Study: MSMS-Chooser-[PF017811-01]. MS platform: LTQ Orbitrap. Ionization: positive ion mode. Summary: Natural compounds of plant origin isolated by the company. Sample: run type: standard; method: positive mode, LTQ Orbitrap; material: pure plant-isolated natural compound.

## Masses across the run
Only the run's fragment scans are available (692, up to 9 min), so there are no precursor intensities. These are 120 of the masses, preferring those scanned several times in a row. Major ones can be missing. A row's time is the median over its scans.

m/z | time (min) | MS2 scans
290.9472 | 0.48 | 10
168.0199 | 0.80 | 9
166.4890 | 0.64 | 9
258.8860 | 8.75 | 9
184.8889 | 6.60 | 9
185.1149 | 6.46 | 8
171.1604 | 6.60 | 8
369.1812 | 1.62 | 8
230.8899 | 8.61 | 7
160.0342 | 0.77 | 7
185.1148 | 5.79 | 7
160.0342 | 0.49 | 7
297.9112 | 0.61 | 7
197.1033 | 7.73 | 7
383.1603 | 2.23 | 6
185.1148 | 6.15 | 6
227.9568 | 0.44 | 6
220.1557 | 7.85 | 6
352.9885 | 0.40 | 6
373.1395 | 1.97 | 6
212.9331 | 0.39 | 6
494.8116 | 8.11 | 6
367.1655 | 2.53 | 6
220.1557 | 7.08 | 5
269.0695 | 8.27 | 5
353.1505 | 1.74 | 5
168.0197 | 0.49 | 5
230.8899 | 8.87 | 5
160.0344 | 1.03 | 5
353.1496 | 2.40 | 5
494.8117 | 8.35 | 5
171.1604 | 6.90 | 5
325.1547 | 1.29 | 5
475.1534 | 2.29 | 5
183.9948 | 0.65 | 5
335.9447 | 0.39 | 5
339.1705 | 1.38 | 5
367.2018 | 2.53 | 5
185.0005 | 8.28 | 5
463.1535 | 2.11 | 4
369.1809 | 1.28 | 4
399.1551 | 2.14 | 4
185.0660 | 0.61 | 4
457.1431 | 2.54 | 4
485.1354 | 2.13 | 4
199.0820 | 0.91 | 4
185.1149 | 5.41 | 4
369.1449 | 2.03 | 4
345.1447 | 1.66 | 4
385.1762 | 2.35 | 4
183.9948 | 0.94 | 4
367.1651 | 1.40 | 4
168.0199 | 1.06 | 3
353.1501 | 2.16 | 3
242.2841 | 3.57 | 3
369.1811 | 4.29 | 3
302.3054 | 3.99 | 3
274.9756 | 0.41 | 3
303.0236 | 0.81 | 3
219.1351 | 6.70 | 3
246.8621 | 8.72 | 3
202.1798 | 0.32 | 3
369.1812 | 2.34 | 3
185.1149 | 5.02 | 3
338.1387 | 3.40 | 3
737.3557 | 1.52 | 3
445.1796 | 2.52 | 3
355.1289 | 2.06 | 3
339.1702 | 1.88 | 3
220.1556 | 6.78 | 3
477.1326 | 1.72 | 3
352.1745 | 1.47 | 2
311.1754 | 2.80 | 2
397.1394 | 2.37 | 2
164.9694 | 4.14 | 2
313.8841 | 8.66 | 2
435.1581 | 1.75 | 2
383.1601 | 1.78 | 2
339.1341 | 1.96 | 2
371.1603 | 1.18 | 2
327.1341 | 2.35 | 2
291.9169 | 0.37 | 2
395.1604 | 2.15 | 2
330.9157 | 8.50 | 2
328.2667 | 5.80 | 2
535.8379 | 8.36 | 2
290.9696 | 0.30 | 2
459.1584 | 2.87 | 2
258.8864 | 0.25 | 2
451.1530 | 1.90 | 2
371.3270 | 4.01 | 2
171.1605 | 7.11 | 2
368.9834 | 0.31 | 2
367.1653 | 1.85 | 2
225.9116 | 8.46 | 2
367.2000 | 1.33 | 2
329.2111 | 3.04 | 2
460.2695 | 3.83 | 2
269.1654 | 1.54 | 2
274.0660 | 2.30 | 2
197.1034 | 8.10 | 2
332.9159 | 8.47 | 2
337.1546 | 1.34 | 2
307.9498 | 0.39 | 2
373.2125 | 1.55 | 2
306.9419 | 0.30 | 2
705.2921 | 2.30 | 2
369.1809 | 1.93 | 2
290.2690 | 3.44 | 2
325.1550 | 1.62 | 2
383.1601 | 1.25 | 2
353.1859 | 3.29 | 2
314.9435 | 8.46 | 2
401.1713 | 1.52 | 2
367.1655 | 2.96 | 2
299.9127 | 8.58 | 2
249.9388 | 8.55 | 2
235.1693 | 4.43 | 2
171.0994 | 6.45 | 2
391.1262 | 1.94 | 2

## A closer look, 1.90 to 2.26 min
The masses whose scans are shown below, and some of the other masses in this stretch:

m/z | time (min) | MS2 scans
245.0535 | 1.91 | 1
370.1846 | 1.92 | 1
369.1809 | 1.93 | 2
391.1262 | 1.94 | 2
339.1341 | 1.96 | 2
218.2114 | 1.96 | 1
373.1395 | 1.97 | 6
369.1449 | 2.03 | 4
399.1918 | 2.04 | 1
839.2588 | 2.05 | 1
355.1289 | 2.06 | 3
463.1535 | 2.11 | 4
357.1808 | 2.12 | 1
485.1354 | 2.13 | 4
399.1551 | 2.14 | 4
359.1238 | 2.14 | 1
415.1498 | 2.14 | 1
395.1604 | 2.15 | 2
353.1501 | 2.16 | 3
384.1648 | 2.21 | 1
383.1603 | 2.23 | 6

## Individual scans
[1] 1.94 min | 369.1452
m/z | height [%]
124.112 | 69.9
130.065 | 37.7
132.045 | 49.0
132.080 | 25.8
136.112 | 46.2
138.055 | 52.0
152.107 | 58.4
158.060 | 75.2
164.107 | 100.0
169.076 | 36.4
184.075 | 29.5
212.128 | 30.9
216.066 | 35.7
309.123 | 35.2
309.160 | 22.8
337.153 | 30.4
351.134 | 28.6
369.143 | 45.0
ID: Ion C20H21N2O5+, likely [M+H]+ of C20H20N2O5; structure open. (p = 0.79).
Annotated peaks: 369.143 = precursor; 351.134 = C20H19N2O4+ (H2O lost); 309.123 = C18H17N2O3+ (C2H4O2 lost); 216.066 = C12H10NO3+; 184.075 = C12H10NO+; 169.076 = C11H9N2+; 164.107 = C10H14NO+; 158.060 = C10H8NO+; 152.107 = C9H14NO+; 138.055 = C7H8NO2+; 136.112 = C9H14N+; 132.080 = C9H10N+; 132.045 = C8H6NO+; 130.065 = C9H8N+; 124.112 = C8H14N+

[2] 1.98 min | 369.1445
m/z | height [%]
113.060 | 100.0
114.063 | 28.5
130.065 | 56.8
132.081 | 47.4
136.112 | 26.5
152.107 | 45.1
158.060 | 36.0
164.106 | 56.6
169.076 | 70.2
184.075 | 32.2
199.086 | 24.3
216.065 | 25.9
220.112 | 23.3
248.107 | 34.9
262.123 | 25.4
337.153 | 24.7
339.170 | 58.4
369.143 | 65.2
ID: By mass alone: 152.107 C9H14NO+, 136.112 C9H14N+, 132.081 C9H10N+, 130.065 C9H8N+, 113.060 C6H9O2+.

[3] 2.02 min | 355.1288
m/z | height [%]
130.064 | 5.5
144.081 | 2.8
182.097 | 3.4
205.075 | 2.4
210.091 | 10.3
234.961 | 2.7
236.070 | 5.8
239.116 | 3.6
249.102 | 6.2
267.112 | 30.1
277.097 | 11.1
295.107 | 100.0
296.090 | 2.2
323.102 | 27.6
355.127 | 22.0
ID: Composition C19H19N2O5+; not identified further. (p = 0.98).
Annotated peaks: 355.127 = precursor; 323.102 = C18H15N2O4+ (CH4O lost); 295.107 = C17H15N2O3+ (C2H4O2 lost); 277.097 = C17H13N2O2+ (C2H6O3 lost); 267.112 = C16H15N2O2+ (C3H4O3 lost); 249.102 = C16H13N2O+; 236.070 = C15H10NO2+; 210.091 = C14H12NO+; 130.064 = C9H8N+

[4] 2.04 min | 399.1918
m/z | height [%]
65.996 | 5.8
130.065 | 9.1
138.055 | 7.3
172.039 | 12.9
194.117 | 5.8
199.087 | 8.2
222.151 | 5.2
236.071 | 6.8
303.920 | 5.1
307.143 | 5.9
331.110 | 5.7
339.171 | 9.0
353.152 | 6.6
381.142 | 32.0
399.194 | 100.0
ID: Losses from the precursor: C2H4O2 to 339.171. By mass alone: 138.055 C7H8NO2+, 130.065 C9H8N+.

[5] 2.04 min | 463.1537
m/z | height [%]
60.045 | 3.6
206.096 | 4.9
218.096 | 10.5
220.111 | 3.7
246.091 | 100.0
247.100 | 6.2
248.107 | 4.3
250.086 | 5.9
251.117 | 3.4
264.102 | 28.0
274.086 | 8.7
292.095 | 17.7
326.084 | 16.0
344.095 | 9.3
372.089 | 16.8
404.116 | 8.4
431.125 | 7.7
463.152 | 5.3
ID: Losses from the precursor: C3H9NO2 to 372.089. Tentative formulas, best first: C22H27N2O7S+, score 0.30.

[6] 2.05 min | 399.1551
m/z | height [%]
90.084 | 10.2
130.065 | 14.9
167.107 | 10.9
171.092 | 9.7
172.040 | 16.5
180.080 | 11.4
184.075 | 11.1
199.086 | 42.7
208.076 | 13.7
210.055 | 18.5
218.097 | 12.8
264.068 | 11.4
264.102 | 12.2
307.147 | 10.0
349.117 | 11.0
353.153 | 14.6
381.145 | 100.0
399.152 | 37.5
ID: Best ion formula, uncertain: C21H23N2O6+. (p = 0.79).
Annotated peaks: 399.152 = precursor; 381.145 = C21H21N2O5+ (H2O lost); 349.117 = C20H17N2O4+; 264.102 = C17H14NO2+; 218.097 = C16H12N+; 210.055 = C13H8NO2+; 208.076 = C14H10NO+; 199.086 = C12H11N2O+; 184.075 = C12H10NO+; 180.080 = C13H10N+; 172.040 = C10H6NO2+; 171.092 = C11H11N2+; 167.107 = C10H15O2+; 130.065 = C9H8N+

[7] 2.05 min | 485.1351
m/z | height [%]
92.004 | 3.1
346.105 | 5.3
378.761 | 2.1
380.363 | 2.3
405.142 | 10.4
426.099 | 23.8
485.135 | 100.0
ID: Tentative formulas, best first: C22H26N2NaO7S+, score 0.12.

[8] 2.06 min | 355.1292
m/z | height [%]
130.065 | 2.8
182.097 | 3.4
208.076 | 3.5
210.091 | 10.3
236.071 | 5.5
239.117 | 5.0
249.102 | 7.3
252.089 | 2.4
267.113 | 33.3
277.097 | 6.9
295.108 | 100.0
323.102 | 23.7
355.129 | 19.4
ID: Ion C19H19N2O5+, likely [M+H]+ of C19H18N2O5; structure open. (p = 0.95).
Annotated peaks: 355.129 = precursor; 323.102 = C18H15N2O4+ (CH4O lost); 295.108 = C17H15N2O3+ (C2H4O2 lost); 277.097 = C17H13N2O2+ (C2H6O3 lost); 267.113 = C16H15N2O2+ (C3H4O3 lost); 249.102 = C16H13N2O+; 239.117 = C15H15N2O+; 236.071 = C15H10NO2+; 210.091 = C14H12NO+

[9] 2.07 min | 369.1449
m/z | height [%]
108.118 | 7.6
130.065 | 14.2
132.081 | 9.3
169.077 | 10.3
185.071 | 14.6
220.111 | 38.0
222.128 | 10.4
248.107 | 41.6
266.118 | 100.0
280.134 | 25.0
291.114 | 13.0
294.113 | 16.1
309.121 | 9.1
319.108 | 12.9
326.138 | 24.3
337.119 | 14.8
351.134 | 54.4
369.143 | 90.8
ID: Best ion formula, uncertain: C20H21N2O5+. (p = 0.74).
Annotated peaks: 369.143 = precursor; 351.134 = C20H19N2O4+ (H2O lost); 337.119 = C19H17N2O4+ (CH4O lost); 326.138 = C19H20NO4+ (HNCO lost); 319.108 = C19H15N2O3+; 294.113 = C18H16NO3+ (C2H5NO2 lost); 280.134 = C18H18NO2+ (C2H3NO3 lost); 266.118 = C17H16NO2+; 248.107 = C17H14NO+; 222.128 = C16H16N+; 220.111 = C16H14N+; 185.071 = C11H9N2O+; 132.081 = C9H10N+; 130.065 = C9H8N+

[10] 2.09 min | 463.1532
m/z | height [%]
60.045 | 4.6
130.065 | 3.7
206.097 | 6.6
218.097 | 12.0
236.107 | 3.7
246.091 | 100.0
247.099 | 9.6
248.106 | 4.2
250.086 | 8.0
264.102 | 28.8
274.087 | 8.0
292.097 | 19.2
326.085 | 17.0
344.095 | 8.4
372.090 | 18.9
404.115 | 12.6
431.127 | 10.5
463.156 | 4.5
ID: Losses from the precursor: CH4O to 431.127, C3H9NO2 to 372.090. Tentative formulas, best first: C22H27N2O7S+, score 0.31.

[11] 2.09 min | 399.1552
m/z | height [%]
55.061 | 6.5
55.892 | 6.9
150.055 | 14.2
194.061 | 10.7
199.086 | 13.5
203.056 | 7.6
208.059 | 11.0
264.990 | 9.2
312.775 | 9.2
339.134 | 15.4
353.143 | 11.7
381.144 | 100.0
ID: Best ion formula, uncertain: C21H23N2O6+. (p = 0.74).
Annotated peaks: 381.144 = C21H21N2O5+ (H2O lost); 339.134 = C19H19N2O4+ (C2H4O2 lost); 208.059 = C10H10NO4+; 199.086 = C12H11N2O+; 194.061 = C13H8NO+; 150.055 = C8H8NO2+

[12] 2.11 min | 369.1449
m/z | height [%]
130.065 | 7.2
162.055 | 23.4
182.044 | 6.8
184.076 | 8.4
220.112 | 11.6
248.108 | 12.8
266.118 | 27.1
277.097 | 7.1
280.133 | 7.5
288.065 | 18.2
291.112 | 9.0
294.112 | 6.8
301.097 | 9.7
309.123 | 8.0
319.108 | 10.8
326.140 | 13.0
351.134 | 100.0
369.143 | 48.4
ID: Ion C20H21N2O5+, likely [M+H]+ of C20H20N2O5; structure open. (p = 0.95).
Possible structures for C20H20N2O5 [M+H]+ (probability): 19% COC(=O)C1C2CC(=O)c3[nH]c4ccccc4c3CC1N(C)C=C2C(=O)O (in silico); 81% none of these
Annotated peaks: 369.143 = precursor; 351.134 = C20H19N2O4+ (H2O lost); 326.140 = C19H20NO4+ (HNCO lost); 319.108 = C19H15N2O3+; 309.123 = C18H17N2O3+ (C2H4O2 lost); 301.097 = C19H13N2O2+; 294.112 = C18H16NO3+ (C2H5NO2 lost); 291.112 = C18H15N2O2+ (C2H6O3 lost); 288.065 = C18H10NO3+; 280.133 = C18H18NO2+ (C2H3NO3 lost); 277.097 = C17H13N2O2+ (C3H8O3 lost); 266.118 = C17H16NO2+; 248.108 = C17H14NO+; 220.112 = C16H14N+; 184.076 = C12H10NO+; 182.044 = C8H8NO4+; 162.055 = C9H8NO2+; 130.065 = C9H8N+

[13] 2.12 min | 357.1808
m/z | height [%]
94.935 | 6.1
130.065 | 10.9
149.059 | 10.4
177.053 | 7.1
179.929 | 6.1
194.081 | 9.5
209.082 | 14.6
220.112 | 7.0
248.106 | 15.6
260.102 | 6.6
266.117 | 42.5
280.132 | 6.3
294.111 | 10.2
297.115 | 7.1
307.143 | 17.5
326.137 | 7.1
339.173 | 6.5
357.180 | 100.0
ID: Best ion formula, uncertain: C20H25N2O4+. (p = 0.86).
Annotated peaks: 357.180 = precursor; 307.143 = C19H19N2O2+; 266.117 = C17H16NO2+ (C3H9NO2 lost); 248.106 = C17H14NO+; 220.112 = C16H14N+; 209.082 = C11H13O4+; 194.081 = C10H12NO3+; 149.059 = C9H9O2+; 130.065 = C9H8N+

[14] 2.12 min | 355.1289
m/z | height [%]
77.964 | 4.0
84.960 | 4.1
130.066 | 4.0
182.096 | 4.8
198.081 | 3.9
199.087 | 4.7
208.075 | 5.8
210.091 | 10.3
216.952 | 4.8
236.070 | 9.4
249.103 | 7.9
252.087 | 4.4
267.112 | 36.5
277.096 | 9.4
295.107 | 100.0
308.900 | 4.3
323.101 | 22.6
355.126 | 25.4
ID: Ion C19H19N2O5+, likely [M+H]+ of C19H18N2O5; structure open. (p = 0.94).
Annotated peaks: 355.126 = precursor; 323.101 = C18H15N2O4+ (CH4O lost); 295.107 = C17H15N2O3+ (C2H4O2 lost); 277.096 = C17H13N2O2+ (C2H6O3 lost); 267.112 = C16H15N2O2+ (C3H4O3 lost); 252.087 = C12H14NO5+; 249.103 = C16H13N2O+; 236.070 = C15H10NO2+; 210.091 = C14H12NO+; 208.075 = C14H10NO+; 199.087 = C12H11N2O+; 182.096 = C13H12N+; 130.066 = C9H8N+

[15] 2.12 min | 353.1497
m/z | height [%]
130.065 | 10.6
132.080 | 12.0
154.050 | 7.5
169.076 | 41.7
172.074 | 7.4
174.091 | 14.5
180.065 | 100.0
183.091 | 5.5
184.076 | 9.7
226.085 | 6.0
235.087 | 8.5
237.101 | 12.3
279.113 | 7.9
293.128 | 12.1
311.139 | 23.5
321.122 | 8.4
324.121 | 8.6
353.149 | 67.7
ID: Ion C20H21N2O4+, likely [M+H]+ of C20H20N2O4; structure open. (p = 0.92).
Annotated peaks: 353.149 = precursor; 324.121 = C19H18NO4+ (CH3N lost); 321.122 = C19H17N2O3+ (CH4O lost); 311.139 = C18H19N2O3+ (C2H2O lost); 293.128 = C18H17N2O2+ (C2H4O2 lost); 279.113 = C17H15N2O2+ (C3H6O2 lost); 237.101 = C15H13N2O+; 235.087 = C15H11N2O+; 226.085 = C14H12NO2+; 184.076 = C12H10NO+; 183.091 = C12H11N2+; 180.065 = C9H10NO3+; 174.091 = C11H12NO+; 169.076 = C11H9N2+; 154.050 = C7H8NO3+; 132.080 = C9H10N+; 130.065 = C9H8N+

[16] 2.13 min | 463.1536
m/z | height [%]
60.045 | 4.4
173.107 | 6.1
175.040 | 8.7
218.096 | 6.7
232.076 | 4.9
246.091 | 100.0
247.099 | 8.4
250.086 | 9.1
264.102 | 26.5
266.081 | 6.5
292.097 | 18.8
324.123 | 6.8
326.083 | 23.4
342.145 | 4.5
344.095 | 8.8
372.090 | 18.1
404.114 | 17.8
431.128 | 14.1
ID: Losses from the precursor: CH4O to 431.128, C3H9NO2 to 372.090. By mass alone: 173.107 C11H13N2+. Tentative formulas, best first: C22H27N2O7S+, score 0.49.

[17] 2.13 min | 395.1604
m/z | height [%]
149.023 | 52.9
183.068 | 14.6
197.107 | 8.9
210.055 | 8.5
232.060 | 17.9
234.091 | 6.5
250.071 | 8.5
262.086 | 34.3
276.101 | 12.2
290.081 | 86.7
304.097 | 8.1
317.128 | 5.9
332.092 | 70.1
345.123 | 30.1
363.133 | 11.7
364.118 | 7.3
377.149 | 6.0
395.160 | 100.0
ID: Ion C22H23N2O5+, likely [M+H]+ of C22H22N2O5; structure open. (p = 0.84).
Annotated peaks: 395.160 = precursor; 377.149 = C22H21N2O4+ (H2O lost); 364.118 = C21H18NO5+ (CH5N lost); 363.133 = C21H19N2O4+ (CH4O lost); 345.123 = C21H17N2O3+; 332.092 = C20H14NO4+; 317.128 = C20H17N2O2+ (C2H6O3 lost); 304.097 = C19H14NO3+ (C3H9NO2 lost); 290.081 = C18H12NO3+; 276.101 = C18H14NO2+; 262.086 = C17H12NO2+; 250.071 = C12H12NO5+; 234.091 = C16H12NO+; 232.060 = C12H10NO4+; 210.055 = C13H8NO2+; 197.107 = C13H13N2+; 183.068 = C12H9NO+•; 149.023 = C8H5O3+

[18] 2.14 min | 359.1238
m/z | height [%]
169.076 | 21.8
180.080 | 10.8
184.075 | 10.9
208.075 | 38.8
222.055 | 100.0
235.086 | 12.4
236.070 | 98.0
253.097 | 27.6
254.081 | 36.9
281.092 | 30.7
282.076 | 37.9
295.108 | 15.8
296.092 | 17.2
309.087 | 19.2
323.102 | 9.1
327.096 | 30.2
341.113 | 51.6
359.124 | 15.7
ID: Ion C18H19N2O6+, likely [M+H]+ of C18H18N2O6; structure open. (p = 0.83).
Annotated peaks: 359.124 = precursor; 341.113 = C18H17N2O5+ (H2O lost); 327.096 = C17H15N2O5+ (CH4O lost); 323.102 = C18H15N2O4+ (2 H2O lost); 309.087 = C17H13N2O4+; 296.092 = C17H14NO4+ (CH5NO2 lost); 295.108 = C17H15N2O3+ (CH2O2 + H2O lost); 282.076 = C16H12NO4+ (C2H7NO2 lost); 281.092 = C16H13N2O3+ (C2H6O3 lost); 254.081 = C15H12NO3+; 253.097 = C15H13N2O2+; 236.070 = C15H10NO2+; 235.086 = C15H11N2O+; 222.055 = C14H8NO2+; 208.075 = C14H10NO+; 184.075 = C12H10NO+; 180.080 = C13H10N+; 169.076 = C11H9N2+

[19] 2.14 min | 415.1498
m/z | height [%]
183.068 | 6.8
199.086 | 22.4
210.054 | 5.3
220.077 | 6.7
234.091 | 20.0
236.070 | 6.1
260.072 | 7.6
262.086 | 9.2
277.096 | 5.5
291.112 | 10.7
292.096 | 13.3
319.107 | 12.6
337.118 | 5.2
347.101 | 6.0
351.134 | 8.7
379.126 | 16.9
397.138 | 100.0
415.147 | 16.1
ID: Ion C21H23N2O7+, likely [M+H]+ of C21H22N2O7; structure open. (p = 0.98).
Annotated peaks: 415.147 = precursor; 397.138 = C21H21N2O6+ (H2O lost); 351.134 = C20H19N2O4+ (CH2O2 + H2O lost); 347.101 = C20H15N2O4+; 337.118 = C19H17N2O4+ (C2H6O3 lost); 319.107 = C19H15N2O3+; 292.096 = C18H14NO3+; 291.112 = C18H15N2O2+; 277.096 = C17H13N2O2+; 262.086 = C17H12NO2+; 236.070 = C15H10NO2+; 234.091 = C16H12NO+; 220.077 = C15H10NO+; 210.054 = C13H8NO2+; 199.086 = C12H11N2O+

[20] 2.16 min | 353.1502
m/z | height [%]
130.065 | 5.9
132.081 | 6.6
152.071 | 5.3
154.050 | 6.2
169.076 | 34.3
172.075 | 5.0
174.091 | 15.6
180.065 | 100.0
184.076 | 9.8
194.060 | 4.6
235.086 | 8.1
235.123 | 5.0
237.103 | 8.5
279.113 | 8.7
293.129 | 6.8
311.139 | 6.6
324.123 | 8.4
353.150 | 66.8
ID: Ion C20H21N2O4+, likely [M+H]+ of C20H20N2O4; structure open. (p = 0.93).
Annotated peaks: 353.150 = precursor; 324.123 = C19H18NO4+ (CH3N lost); 311.139 = C18H19N2O3+ (C2H2O lost); 293.129 = C18H17N2O2+ (C2H4O2 lost); 279.113 = C17H15N2O2+ (C3H6O2 lost); 237.103 = C15H13N2O+; 235.123 = C16H15N2+; 235.086 = C15H11N2O+; 194.060 = C13H8NO+; 184.076 = C12H10NO+; 180.065 = C9H10NO3+; 174.091 = C11H12NO+; 172.075 = C11H10NO+; 169.076 = C11H9N2+; 154.050 = C7H8NO3+; 152.071 = C8H10NO2+; 132.081 = C9H10N+; 130.065 = C9H8N+

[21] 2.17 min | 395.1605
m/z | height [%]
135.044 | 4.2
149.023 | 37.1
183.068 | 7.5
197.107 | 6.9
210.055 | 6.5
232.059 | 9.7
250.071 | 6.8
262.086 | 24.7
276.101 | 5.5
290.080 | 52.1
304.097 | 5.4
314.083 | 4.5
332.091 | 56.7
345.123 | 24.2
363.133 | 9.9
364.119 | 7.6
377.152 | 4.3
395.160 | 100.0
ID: Ion C22H23N2O5+, likely [M+H]+ of C22H22N2O5; structure open. (p = 0.86).
Annotated peaks: 395.160 = precursor; 364.119 = C21H18NO5+ (CH5N lost); 363.133 = C21H19N2O4+ (CH4O lost); 345.123 = C21H17N2O3+; 332.091 = C20H14NO4+; 314.083 = C20H12NO3+; 304.097 = C19H14NO3+ (C3H9NO2 lost); 290.080 = C18H12NO3+; 276.101 = C18H14NO2+; 262.086 = C17H12NO2+; 250.071 = C12H12NO5+; 232.059 = C12H10NO4+; 210.055 = C13H8NO2+; 197.107 = C13H13N2+; 183.068 = C12H9NO+•; 149.023 = C8H5O3+; 135.044 = C8H7O2+

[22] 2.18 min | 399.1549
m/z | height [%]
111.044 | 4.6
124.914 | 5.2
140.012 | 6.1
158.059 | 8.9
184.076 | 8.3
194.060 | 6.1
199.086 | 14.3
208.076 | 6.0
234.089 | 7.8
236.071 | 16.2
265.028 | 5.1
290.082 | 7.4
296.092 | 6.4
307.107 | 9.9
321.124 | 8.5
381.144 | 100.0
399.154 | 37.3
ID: Best ion formula, uncertain: C21H23N2O6+. (p = 0.75).
Annotated peaks: 399.154 = precursor; 381.144 = C21H21N2O5+ (H2O lost); 321.124 = C19H17N2O3+ (C2H6O3 lost); 307.107 = C18H15N2O3+ (C3H8O3 lost); 296.092 = C17H14NO4+; 290.082 = C18H12NO3+; 236.071 = C15H10NO2+; 208.076 = C14H10NO+; 199.086 = C12H11N2O+; 194.060 = C13H8NO+; 184.076 = C12H10NO+; 111.044 = C6H7O2+

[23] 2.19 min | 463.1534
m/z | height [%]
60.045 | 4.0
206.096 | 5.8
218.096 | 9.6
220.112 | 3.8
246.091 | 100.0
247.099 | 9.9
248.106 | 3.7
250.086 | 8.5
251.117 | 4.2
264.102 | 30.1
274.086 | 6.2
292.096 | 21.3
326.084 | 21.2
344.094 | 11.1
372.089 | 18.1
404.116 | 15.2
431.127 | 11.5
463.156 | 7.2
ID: Losses from the precursor: CH4O to 431.127, C3H9NO2 to 372.089. Tentative formulas, best first: C22H27N2O7S+, score 0.34.

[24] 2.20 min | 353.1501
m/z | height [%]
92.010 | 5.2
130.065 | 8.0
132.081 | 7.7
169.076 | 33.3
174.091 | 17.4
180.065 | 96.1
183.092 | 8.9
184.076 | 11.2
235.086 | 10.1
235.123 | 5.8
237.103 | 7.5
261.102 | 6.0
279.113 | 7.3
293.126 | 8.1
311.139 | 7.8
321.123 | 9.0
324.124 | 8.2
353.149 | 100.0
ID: Ion C20H21N2O4+, likely [M+H]+ of C20H20N2O4; structure open. (p = 0.94).
Annotated peaks: 353.149 = precursor; 324.124 = C19H18NO4+ (CH3N lost); 321.123 = C19H17N2O3+ (CH4O lost); 311.139 = C18H19N2O3+ (C2H2O lost); 279.113 = C17H15N2O2+ (C3H6O2 lost); 261.102 = C17H13N2O+ (C3H8O3 lost); 237.103 = C15H13N2O+; 235.123 = C16H15N2+; 235.086 = C15H11N2O+; 184.076 = C12H10NO+; 183.092 = C12H11N2+; 180.065 = C9H10NO3+; 174.091 = C11H12NO+; 169.076 = C11H9N2+; 132.081 = C9H10N+; 130.065 = C9H8N+

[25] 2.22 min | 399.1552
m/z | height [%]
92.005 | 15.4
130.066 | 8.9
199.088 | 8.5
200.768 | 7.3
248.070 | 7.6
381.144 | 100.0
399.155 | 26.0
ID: Best ion formula, uncertain: C21H23N2O6+. (p = 0.59).
Annotated peaks: 399.155 = precursor; 381.144 = C21H21N2O5+ (H2O lost); 248.070 = C16H10NO2+; 199.088 = C12H11N2O+; 130.066 = C9H8N+

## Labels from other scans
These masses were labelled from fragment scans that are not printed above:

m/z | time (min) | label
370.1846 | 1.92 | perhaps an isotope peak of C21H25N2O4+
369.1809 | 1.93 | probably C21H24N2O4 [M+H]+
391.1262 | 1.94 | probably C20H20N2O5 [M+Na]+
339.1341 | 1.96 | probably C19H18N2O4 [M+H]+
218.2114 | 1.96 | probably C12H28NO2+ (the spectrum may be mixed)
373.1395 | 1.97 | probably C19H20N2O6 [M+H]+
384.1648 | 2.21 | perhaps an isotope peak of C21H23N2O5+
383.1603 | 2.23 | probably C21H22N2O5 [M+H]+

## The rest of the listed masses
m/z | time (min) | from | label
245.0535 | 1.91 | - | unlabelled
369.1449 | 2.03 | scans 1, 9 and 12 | probably C20H20N2O5 [M+H]+
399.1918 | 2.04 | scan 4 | unlabelled
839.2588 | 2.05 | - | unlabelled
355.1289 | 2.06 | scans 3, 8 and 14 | probably C19H18N2O5 [M+H]+
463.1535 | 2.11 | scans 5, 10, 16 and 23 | unlabelled
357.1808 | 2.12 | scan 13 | tentatively C20H25N2O4+
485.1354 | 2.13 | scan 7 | unlabelled
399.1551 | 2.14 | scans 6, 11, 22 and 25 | tentatively C21H23N2O6+
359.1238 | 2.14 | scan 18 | probably C18H18N2O6 [M+H]+
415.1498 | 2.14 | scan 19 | probably C21H22N2O7 [M+H]+
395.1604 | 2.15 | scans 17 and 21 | probably C22H22N2O5 [M+H]+
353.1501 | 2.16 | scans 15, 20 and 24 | probably C20H20N2O4 [M+H]+